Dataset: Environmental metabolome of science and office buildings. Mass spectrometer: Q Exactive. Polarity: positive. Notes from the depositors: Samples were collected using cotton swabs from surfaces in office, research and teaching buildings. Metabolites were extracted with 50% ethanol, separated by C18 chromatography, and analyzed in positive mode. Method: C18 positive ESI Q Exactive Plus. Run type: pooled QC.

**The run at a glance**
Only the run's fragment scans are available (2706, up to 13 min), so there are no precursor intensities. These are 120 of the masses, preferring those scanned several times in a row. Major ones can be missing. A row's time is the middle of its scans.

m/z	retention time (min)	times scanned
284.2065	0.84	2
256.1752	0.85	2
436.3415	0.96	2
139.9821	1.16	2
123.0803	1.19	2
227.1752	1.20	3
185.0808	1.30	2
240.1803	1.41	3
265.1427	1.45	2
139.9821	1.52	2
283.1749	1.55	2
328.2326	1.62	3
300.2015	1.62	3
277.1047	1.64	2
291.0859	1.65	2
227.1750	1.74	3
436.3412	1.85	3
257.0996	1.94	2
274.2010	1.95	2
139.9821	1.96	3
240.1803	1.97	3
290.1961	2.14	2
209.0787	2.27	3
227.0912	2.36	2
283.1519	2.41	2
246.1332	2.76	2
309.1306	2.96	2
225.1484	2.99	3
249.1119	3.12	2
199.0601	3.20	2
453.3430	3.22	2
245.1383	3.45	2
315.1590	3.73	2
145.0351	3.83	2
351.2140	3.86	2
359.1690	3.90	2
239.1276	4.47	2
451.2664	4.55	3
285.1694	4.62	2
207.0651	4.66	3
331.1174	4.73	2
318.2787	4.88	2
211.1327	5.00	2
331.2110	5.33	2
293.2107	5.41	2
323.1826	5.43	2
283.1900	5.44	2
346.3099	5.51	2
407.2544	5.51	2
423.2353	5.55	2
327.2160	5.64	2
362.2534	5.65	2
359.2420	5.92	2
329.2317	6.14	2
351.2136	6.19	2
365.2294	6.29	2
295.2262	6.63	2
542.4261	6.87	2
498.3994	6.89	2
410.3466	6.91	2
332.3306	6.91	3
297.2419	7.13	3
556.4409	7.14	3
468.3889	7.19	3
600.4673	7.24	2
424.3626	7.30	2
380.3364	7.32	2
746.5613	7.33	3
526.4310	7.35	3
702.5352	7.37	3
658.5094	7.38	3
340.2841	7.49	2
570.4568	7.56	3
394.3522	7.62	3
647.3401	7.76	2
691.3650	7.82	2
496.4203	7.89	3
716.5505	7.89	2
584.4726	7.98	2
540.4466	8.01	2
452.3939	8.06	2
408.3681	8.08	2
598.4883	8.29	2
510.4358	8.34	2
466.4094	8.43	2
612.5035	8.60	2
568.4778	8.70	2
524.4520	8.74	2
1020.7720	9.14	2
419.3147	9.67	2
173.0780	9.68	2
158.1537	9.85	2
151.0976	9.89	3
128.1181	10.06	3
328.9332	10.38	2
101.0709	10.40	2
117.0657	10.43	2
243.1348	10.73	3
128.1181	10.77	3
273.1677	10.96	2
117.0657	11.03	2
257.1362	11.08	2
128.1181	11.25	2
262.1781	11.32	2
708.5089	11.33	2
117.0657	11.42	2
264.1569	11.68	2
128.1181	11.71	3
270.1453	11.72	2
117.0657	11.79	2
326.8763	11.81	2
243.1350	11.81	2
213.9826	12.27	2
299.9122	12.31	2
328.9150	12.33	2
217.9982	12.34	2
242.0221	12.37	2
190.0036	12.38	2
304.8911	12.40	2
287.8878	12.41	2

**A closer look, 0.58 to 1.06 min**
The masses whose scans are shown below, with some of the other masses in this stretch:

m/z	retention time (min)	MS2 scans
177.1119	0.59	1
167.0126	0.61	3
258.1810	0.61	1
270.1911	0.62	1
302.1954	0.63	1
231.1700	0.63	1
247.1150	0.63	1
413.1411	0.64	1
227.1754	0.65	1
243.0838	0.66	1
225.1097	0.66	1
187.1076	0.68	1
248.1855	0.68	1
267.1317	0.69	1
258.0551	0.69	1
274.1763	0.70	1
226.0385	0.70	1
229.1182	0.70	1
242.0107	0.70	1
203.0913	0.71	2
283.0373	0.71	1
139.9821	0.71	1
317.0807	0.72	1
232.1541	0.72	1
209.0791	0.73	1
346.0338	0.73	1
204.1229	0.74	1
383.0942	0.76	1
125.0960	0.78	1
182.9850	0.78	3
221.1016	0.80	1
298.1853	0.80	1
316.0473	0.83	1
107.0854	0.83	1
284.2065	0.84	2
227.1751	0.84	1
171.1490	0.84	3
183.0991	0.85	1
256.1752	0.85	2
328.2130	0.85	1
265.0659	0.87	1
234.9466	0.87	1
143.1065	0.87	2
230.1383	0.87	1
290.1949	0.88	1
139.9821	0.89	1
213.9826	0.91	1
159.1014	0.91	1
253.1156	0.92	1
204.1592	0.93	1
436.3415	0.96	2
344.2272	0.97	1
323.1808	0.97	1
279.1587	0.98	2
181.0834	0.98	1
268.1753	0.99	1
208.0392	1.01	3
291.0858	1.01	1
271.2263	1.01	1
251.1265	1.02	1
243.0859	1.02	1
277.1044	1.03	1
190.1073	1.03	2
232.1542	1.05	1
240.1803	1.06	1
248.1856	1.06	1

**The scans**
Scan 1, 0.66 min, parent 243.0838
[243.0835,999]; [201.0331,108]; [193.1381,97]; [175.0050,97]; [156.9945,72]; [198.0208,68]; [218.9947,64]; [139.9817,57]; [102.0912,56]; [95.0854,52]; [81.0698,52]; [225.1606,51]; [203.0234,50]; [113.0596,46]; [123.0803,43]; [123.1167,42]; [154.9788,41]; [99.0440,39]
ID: Fragments with one fitting formula: 113.0596 C6H9O2+, 99.0440 C5H7O2+, 81.0698 C6H9+. No confident formula. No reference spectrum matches.

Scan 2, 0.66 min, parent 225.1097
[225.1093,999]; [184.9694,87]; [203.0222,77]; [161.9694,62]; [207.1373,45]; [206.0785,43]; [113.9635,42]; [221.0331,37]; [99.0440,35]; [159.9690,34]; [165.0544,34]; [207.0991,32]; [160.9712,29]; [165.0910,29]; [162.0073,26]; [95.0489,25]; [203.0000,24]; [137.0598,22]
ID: Best ion formula, uncertain: C10H18NaO4+. A better scan would help confirm this.

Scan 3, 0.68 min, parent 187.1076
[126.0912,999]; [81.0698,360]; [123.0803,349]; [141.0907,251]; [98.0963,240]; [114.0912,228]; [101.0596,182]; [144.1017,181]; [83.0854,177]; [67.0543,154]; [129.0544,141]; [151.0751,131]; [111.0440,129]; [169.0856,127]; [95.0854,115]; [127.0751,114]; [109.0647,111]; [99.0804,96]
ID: Likely formula C8H14N2O3 ([M+H]+, ion C8H15N2O3+). Estimated probability 0.79.
Assigned peaks:
67.0543 = C5H7+ loss of C3H8N2O3
81.0698 = C6H9+ loss of C2H6N2O3
83.0854 = C6H11+ loss of C2H4N2O3
95.0854 = C7H11+ loss of CH4N2O3
98.0963 = C6H12N+ loss of C2H3NO3
99.0804 = C6H11O+ loss of C2H4N2O2
101.0596 = C5H9O2+ loss of C3H6N2O
109.0647 = C7H9O+ loss of CH6N2O2
111.0440 = C6H7O2+ loss of C2H8N2O
114.0912 = C6H12NO+ loss of C2H3NO2
126.0912 = C7H12NO+ loss of CH3NO2
127.0751 = C7H11O2+ loss of CH4N2O
129.0544 = C6H9O3+ loss of C2H6N2
144.1017 = C7H14NO2+ loss of HNCO

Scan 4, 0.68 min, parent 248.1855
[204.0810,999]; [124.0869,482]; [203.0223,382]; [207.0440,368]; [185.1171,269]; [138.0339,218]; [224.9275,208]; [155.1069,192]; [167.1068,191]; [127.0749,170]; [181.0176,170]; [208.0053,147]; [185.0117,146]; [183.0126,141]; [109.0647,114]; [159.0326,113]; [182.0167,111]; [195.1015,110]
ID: Best ion formula, uncertain: C12H26NO4+. Some main peaks are unassigned, so the spectrum may be mixed.

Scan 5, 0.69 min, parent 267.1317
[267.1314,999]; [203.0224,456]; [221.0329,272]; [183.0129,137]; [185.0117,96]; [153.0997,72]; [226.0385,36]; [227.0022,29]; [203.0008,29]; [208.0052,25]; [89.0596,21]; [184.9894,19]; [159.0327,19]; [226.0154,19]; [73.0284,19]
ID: Ion formula C11H20N2NaO4+; adduct and structure open. Another ion of the same compound would help confirm this.

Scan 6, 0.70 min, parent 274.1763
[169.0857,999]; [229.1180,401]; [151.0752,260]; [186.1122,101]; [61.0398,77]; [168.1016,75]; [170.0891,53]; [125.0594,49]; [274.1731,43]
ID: Precursor loses C2H7N to 229.1180. Fragments with one fitting formula: 151.0752 C9H11O2+. Formula candidates: C12H24N3O4+, score 0.15. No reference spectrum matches.

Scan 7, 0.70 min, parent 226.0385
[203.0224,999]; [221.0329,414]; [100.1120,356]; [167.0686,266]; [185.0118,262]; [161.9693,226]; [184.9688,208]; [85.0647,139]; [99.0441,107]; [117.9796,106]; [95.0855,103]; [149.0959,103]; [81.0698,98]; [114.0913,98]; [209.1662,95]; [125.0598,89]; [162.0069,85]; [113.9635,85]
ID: Fragments with one fitting formula: 99.0441 C5H7O2+, 85.0647 C5H9O+, 81.0698 C6H9+. No confident formula. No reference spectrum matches.

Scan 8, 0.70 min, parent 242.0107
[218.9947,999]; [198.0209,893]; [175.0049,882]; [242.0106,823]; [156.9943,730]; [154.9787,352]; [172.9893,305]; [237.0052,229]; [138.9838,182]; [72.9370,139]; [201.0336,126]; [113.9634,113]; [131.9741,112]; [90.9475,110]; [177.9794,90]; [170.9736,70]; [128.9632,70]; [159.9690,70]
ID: Probably not a sample metabolite as such: iron adduct ion, FeC8H12NO4+. Estimated probability 0.91.

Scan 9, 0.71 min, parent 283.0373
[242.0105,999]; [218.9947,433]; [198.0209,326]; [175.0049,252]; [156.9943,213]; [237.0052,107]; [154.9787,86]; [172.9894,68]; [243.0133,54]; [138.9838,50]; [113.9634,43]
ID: Probably not a sample metabolite as such: iron adduct ion, FeC10H15N2O4+. Estimated probability 0.87.

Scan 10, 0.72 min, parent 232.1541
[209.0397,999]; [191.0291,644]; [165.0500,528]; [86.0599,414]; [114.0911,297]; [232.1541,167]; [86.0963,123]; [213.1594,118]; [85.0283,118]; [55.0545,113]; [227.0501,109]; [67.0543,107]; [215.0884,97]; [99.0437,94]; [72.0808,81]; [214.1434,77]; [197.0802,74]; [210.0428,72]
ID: Ion formula C11H22NO4+; adduct and structure open. A better scan would help confirm this. Some main peaks are unassigned, so the spectrum may be mixed.

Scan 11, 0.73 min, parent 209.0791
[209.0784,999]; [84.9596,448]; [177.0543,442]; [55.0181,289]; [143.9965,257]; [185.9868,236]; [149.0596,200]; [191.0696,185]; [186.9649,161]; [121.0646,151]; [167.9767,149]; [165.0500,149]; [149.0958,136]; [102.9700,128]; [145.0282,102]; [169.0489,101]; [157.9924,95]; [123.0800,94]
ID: Best ion formula, uncertain: C9H14NaO4+. A better scan would help confirm this.

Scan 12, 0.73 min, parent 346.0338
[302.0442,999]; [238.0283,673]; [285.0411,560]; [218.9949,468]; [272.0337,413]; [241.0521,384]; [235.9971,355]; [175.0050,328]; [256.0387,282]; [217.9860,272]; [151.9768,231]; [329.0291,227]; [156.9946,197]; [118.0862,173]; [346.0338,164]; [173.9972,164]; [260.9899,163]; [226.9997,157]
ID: Probably not a sample metabolite as such: iron adduct ion, FeC12H18O8+. Estimated probability 0.85.

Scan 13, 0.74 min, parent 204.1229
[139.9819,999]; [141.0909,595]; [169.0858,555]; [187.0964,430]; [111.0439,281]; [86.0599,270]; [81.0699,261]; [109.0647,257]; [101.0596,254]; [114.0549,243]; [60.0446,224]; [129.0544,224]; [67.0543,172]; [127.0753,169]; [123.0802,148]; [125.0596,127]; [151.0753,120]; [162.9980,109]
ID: Ion formula C9H18NO4+; adduct and structure open. Estimated probability 1.00.
Assigned peaks:
67.0543 = C5H7+ loss of C4H11NO4
81.0699 = C6H9+ loss of C3H9NO4
101.0596 = C5H9O2+ loss of C4H9NO2
109.0647 = C7H9O+
111.0439 = C6H7O2+
123.0802 = C8H11O+
125.0596 = C7H9O2+
127.0753 = C7H11O2+ loss of C2H7NO2
129.0544 = C6H9O3+ loss of C3H9NO
141.0909 = C8H13O2+ loss of CH5NO2
151.0753 = C9H11O2+ loss of 2 H2O + NH3
169.0858 = C9H13O3+ loss of H2O + NH3
187.0964 = C9H15O4+ loss of NH3

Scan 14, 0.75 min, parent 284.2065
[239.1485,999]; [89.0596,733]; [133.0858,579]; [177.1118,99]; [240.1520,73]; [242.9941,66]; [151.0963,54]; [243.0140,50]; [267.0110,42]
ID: [M+NH4]+ of C12H26O6; best candidate, uncertain: 3,6,9,12,15-Pentaoxaheptadecan-1-ol, CCOCCOCCOCCOCCOCCO. Estimated probability 0.54. Likely class: Organooxygen compounds.
Assigned peaks:
89.0596 = C4H9O2+
133.0858 = C6H13O3+
151.0963 = C6H15O4+ loss of C6H15NO2
239.1485 = C10H23O6+ loss of C2H7N
Structure candidates for C12H26O6 [M+NH4]+, most likely first:
3,6,9,12,15-Pentaoxaheptadecan-1-ol, CCOCCOCCOCCOCCOCCO: 0.54
not listed: 0.46

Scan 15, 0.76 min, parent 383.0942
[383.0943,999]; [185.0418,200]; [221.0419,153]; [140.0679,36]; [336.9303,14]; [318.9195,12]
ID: Likely formula C15H20O10 ([M+Na]+, ion C15H20NaO10+). Estimated probability 0.95.
Assigned peaks:
185.0418 = C6H10NaO5+ loss of C9H10O5
221.0419 = C9H10NaO5+ loss of C6H10O5
383.0943 = precursor
Structure candidates for C15H20O10 [M+Na]+, most likely first:
Benzoic acid + 1O, 2MeO, O-Hex, COc1cc(C(=O)OC2OC(CO)C(O)C(O)C2O)cc(OC)c1O: 0.11
Glucosyringic acid, COc1cc(C(=O)O)cc(OC)c1OC1OC(CO)C(O)C(O)C1O: 0.10
COc1cc(C(=O)OC2OC(CO)C(O)C(O)C2O)cc(O)c1OC: 0.06
not listed: 0.73

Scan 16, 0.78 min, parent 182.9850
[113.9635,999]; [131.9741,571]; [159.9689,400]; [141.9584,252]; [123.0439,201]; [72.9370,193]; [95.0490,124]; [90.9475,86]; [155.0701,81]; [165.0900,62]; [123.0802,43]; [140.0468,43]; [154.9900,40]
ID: Probably not a sample metabolite as such: iron adduct ion, FeC5H7N2O2+. A better scan would help confirm this. Estimated probability 0.86.

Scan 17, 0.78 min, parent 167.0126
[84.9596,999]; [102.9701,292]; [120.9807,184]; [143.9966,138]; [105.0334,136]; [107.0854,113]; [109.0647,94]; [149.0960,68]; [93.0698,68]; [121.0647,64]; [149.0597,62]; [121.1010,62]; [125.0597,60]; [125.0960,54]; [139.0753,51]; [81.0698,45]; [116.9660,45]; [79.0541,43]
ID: Reads as inorganic or metal-containing ion. Estimated probability 0.80.

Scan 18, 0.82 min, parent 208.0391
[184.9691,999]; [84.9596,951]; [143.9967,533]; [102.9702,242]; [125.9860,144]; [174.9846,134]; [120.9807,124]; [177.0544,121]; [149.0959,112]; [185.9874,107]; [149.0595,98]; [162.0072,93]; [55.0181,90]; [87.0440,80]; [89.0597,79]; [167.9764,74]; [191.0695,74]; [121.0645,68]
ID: Fragments with one fitting formula: 89.0597 C4H9O2+, 87.0440 C4H7O2+, 55.0181 C3H3O+. No confident formula. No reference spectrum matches.

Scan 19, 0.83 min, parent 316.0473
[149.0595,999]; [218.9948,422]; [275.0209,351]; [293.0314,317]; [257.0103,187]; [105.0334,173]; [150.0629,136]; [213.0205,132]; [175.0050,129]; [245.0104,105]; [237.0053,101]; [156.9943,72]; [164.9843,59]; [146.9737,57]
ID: Probably not a sample metabolite as such: calcium adduct ion, CaC8H19NO7Cl+. Estimated probability 0.55.

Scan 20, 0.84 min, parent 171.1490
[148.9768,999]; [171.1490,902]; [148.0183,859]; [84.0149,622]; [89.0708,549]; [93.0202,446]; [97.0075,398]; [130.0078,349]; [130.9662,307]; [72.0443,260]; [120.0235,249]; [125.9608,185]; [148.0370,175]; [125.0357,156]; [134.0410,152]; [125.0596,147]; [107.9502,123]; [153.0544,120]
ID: Ion formula C9H19N2O+; adduct and structure open. A better scan would help confirm this. Some main peaks are unassigned, so the spectrum may be mixed.

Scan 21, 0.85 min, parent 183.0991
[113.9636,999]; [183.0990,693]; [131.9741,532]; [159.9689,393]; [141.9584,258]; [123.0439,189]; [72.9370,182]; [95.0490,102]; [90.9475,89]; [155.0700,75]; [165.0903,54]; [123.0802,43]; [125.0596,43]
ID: Best ion formula, uncertain: C6H11N6O+. A better scan would help confirm this. Some main peaks are unassigned, so the spectrum may be mixed.

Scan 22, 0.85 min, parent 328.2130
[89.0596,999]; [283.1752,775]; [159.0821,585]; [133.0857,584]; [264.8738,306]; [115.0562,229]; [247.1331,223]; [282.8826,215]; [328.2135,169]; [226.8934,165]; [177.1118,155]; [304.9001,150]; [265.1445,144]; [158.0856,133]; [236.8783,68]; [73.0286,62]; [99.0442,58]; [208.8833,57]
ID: Fragments with one fitting formula: 133.0857 C6H13O3+, 99.0442 C5H7O2+, 89.0596 C4H9O2+, 73.0286 C3H5O2+. Commonly read as 133.0857 (polyethylene glycol unit), 89.0596 (polyethylene glycol unit), though other structures fit. No confident formula. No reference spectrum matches.

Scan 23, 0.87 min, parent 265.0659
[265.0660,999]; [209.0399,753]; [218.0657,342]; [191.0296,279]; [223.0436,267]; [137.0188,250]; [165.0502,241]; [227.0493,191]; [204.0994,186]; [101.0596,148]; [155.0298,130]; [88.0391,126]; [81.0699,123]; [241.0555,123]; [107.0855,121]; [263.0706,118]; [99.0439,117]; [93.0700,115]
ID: Formula candidates: C8H13N2O8+, score 0.77. The first would be C8H12N2O8 as [M+H]+. Assuming C8H13N2O8+: peaks explained: 209.0399 C5H9N2O7+, 191.0296 C5H7N2O6+, 165.0502 C4H9N2O5+, 155.0298 C2H7N2O6+, 137.0188 C2H5N2O5+, 101.0596 C5H9O2+, 99.0439 C5H7O2+, 93.0700 C7H9+, 88.0391 C3H6NO2+, 81.0699 C6H9+. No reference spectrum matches.

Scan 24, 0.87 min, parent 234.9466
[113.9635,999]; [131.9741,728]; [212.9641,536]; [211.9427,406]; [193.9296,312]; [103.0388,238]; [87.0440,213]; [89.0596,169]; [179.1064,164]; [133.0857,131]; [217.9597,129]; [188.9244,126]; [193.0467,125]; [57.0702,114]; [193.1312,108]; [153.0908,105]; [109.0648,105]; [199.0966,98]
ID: Reads as inorganic or metal-containing ion. A better scan would help confirm this. Estimated probability 0.78.

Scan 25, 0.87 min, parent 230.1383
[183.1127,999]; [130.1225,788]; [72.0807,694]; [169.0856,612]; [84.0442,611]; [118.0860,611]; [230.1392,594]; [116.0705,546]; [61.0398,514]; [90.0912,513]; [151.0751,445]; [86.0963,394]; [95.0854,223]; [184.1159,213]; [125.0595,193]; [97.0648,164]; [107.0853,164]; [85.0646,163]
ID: Best ion formula, uncertain: C11H20NO4+. Estimated probability 0.89.
Assigned peaks:
72.0807 = C4H10N+ loss of C7H10O4
84.0442 = C4H6NO+ loss of C7H14O3
85.0646 = C5H9O+ loss of C6H11NO3
86.0963 = C5H12N+ loss of C6H8O4
90.0912 = C4H12NO+ loss of C7H8O3
95.0854 = C7H11+ loss of C4H9NO4
97.0648 = C6H9O+ loss of C5H11NO3
107.0853 = C8H11+ loss of C3H9NO4
116.0705 = C5H10NO2+ loss of C6H10O2
118.0860 = C5H12NO2+ loss of C6H8O2
125.0595 = C7H9O2+ loss of C4H11NO2
130.1225 = C7H16NO+ loss of C4H4O3
151.0751 = C9H11O2+
169.0856 = C9H13O3+ loss of C2H7NO
230.1392 = precursor

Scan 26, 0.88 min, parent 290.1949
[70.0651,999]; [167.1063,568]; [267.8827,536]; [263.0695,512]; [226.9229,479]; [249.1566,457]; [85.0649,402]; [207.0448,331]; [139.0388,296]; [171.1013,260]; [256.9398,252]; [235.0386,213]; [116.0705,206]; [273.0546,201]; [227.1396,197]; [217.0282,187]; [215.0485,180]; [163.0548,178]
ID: Fragments with one fitting formula: 171.1013 C9H15O3+, 116.0705 C5H10NO2+, 85.0649 C5H9O+, 70.0651 C4H8N+. Commonly read as 70.0651 (proline immonium), though other structures fit. No confident formula. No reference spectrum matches.

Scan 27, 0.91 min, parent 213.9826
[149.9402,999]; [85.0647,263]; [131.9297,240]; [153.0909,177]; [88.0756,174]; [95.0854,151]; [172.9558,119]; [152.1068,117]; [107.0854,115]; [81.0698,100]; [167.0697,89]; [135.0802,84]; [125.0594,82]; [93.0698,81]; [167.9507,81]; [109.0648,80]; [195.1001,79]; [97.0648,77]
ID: No confident formula. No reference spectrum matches.

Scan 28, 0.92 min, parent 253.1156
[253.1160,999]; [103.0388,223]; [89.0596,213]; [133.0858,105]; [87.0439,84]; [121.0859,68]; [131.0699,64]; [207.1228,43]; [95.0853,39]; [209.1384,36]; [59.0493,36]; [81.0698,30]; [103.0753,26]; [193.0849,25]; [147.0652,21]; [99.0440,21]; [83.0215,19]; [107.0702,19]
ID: Best ion formula, uncertain: C10H18N2NaO4+. This spectrum alone may not be enough to confirm it. Estimated probability 0.66.
Assigned peaks:
59.0493 = C3H7O+ loss of C7H11N2NaO3
81.0698 = C6H9+ loss of C4H9N2NaO4
87.0439 = C4H7O2+ loss of C6H11N2NaO2
89.0596 = C4H9O2+ loss of C6H9N2NaO2
95.0853 = C7H11+ loss of C3H7N2NaO4
99.0440 = C5H7O2+ loss of C5H11N2NaO2
103.0388 = C4H7O3+ loss of C6H11N2NaO
103.0753 = C5H11O2+ loss of C5H7N2NaO2
107.0702 = C4H11O3+ loss of C6H7N2NaO
121.0859 = C5H13O3+ loss of C5H5N2NaO
131.0699 = C6H11O3+ loss of C4H7N2NaO
133.0858 = C6H13O3+ loss of C4H5N2NaO
147.0652 = C6H11O4+ loss of C4H7N2Na
253.1160 = precursor
Structure candidates for C10H18N2O4 [M+Na]+, most likely first:
N,N'-Diacetyl-lysine, CC(=O)NCCCCC(NC(C)=O)C(=O)O: 0.45
not listed: 0.55

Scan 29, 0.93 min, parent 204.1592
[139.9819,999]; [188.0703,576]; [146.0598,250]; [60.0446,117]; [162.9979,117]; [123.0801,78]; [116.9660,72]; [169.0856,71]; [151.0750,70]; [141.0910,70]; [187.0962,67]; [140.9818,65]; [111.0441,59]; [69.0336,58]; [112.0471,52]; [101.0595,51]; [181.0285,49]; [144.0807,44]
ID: Best ion formula, uncertain: C10H22NO3+. A better scan would help confirm this. Some main peaks are unassigned, so the spectrum may be mixed.

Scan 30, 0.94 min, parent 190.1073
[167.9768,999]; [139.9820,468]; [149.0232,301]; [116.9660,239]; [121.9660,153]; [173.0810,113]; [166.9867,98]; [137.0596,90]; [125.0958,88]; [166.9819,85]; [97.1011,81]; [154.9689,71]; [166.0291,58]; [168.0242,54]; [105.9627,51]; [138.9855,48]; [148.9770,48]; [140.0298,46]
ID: Likely formula C8H12O4 ([M+NH4]+, ion C8H16NO4+). Some main peaks are unassigned, so the spectrum may be mixed.

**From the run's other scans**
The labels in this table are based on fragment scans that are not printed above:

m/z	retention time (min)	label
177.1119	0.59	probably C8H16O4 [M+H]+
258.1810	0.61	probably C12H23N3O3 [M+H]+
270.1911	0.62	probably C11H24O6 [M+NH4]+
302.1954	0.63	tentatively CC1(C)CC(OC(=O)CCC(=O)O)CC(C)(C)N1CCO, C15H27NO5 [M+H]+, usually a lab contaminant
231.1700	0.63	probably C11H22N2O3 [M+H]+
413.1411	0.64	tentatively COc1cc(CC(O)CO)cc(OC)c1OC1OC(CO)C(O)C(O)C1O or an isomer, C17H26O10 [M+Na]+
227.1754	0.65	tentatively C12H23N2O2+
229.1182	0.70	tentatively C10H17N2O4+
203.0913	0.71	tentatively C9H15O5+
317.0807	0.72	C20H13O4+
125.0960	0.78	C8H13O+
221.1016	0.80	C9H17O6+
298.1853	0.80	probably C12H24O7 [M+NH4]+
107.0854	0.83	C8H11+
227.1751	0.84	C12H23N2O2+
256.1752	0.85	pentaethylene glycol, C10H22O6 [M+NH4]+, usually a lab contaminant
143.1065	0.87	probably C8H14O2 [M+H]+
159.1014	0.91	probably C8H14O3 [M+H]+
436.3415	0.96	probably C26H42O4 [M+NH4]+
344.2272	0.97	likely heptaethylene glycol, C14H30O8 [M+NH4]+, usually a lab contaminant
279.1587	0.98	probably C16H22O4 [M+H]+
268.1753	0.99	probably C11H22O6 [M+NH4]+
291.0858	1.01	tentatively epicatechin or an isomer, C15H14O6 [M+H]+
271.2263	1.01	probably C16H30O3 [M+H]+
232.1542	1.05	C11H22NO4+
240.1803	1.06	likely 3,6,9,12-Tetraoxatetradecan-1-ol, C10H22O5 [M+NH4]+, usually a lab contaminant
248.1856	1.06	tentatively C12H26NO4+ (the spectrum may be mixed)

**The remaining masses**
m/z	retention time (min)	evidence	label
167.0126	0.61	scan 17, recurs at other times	probably an inorganic or metal-containing ion (perhaps background, or a peak's tail)
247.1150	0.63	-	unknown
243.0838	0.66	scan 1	unknown
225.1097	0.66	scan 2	tentatively C10H18NaO4+
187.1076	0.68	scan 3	probably C8H14N2O3 [M+H]+
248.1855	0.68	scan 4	tentatively C12H26NO4+ (the spectrum may be mixed)
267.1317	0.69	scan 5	probably C11H20N2NaO4+
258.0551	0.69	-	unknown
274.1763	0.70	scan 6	unknown
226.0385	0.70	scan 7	unknown
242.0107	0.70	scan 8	probably an iron adduct ion
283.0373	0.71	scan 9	probably an iron adduct ion
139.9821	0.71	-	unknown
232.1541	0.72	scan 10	probably C11H22NO4+ (the spectrum may be mixed)
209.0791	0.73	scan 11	tentatively C9H14NaO4+
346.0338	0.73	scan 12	probably an iron adduct ion
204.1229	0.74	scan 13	C9H18NO4+
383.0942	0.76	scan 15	probably C15H20O10 [M+Na]+
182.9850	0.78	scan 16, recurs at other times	probably an iron adduct ion (perhaps background, or a peak's tail)
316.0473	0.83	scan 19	probably a calcium adduct ion
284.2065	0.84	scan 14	tentatively 3,6,9,12,15-Pentaoxaheptadecan-1-ol, C12H26O6 [M+NH4]+, usually a lab contaminant
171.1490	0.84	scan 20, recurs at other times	probably C9H19N2O+ (the spectrum may be mixed) (perhaps background, or a peak's tail)
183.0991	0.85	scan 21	tentatively C6H11N6O+ (the spectrum may be mixed)
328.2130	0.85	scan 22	unknown
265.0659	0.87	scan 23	unknown
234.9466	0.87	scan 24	probably an inorganic or metal-containing ion
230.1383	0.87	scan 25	tentatively C11H20NO4+
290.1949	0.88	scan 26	unknown
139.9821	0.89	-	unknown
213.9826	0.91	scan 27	unknown
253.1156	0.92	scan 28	tentatively C10H18N2NaO4+
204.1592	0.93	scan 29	tentatively C10H22NO3+ (the spectrum may be mixed)
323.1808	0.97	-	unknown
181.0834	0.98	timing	probably [M+Na]+ of the molecule that gives 159.1014 (C8H14O3)
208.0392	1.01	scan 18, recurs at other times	unknown (perhaps background, or a peak's tail)
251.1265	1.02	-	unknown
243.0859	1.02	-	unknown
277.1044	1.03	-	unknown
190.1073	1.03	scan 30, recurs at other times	probably C8H12O4 [M+NH4]+ (the spectrum may be mixed) (perhaps background, or a peak's tail)

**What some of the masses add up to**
- At 0.91 min, 2 masses probably come from one molecule, C8H14O3: 159.1014 [M+H]+ and 181.0834 [M+Na]+.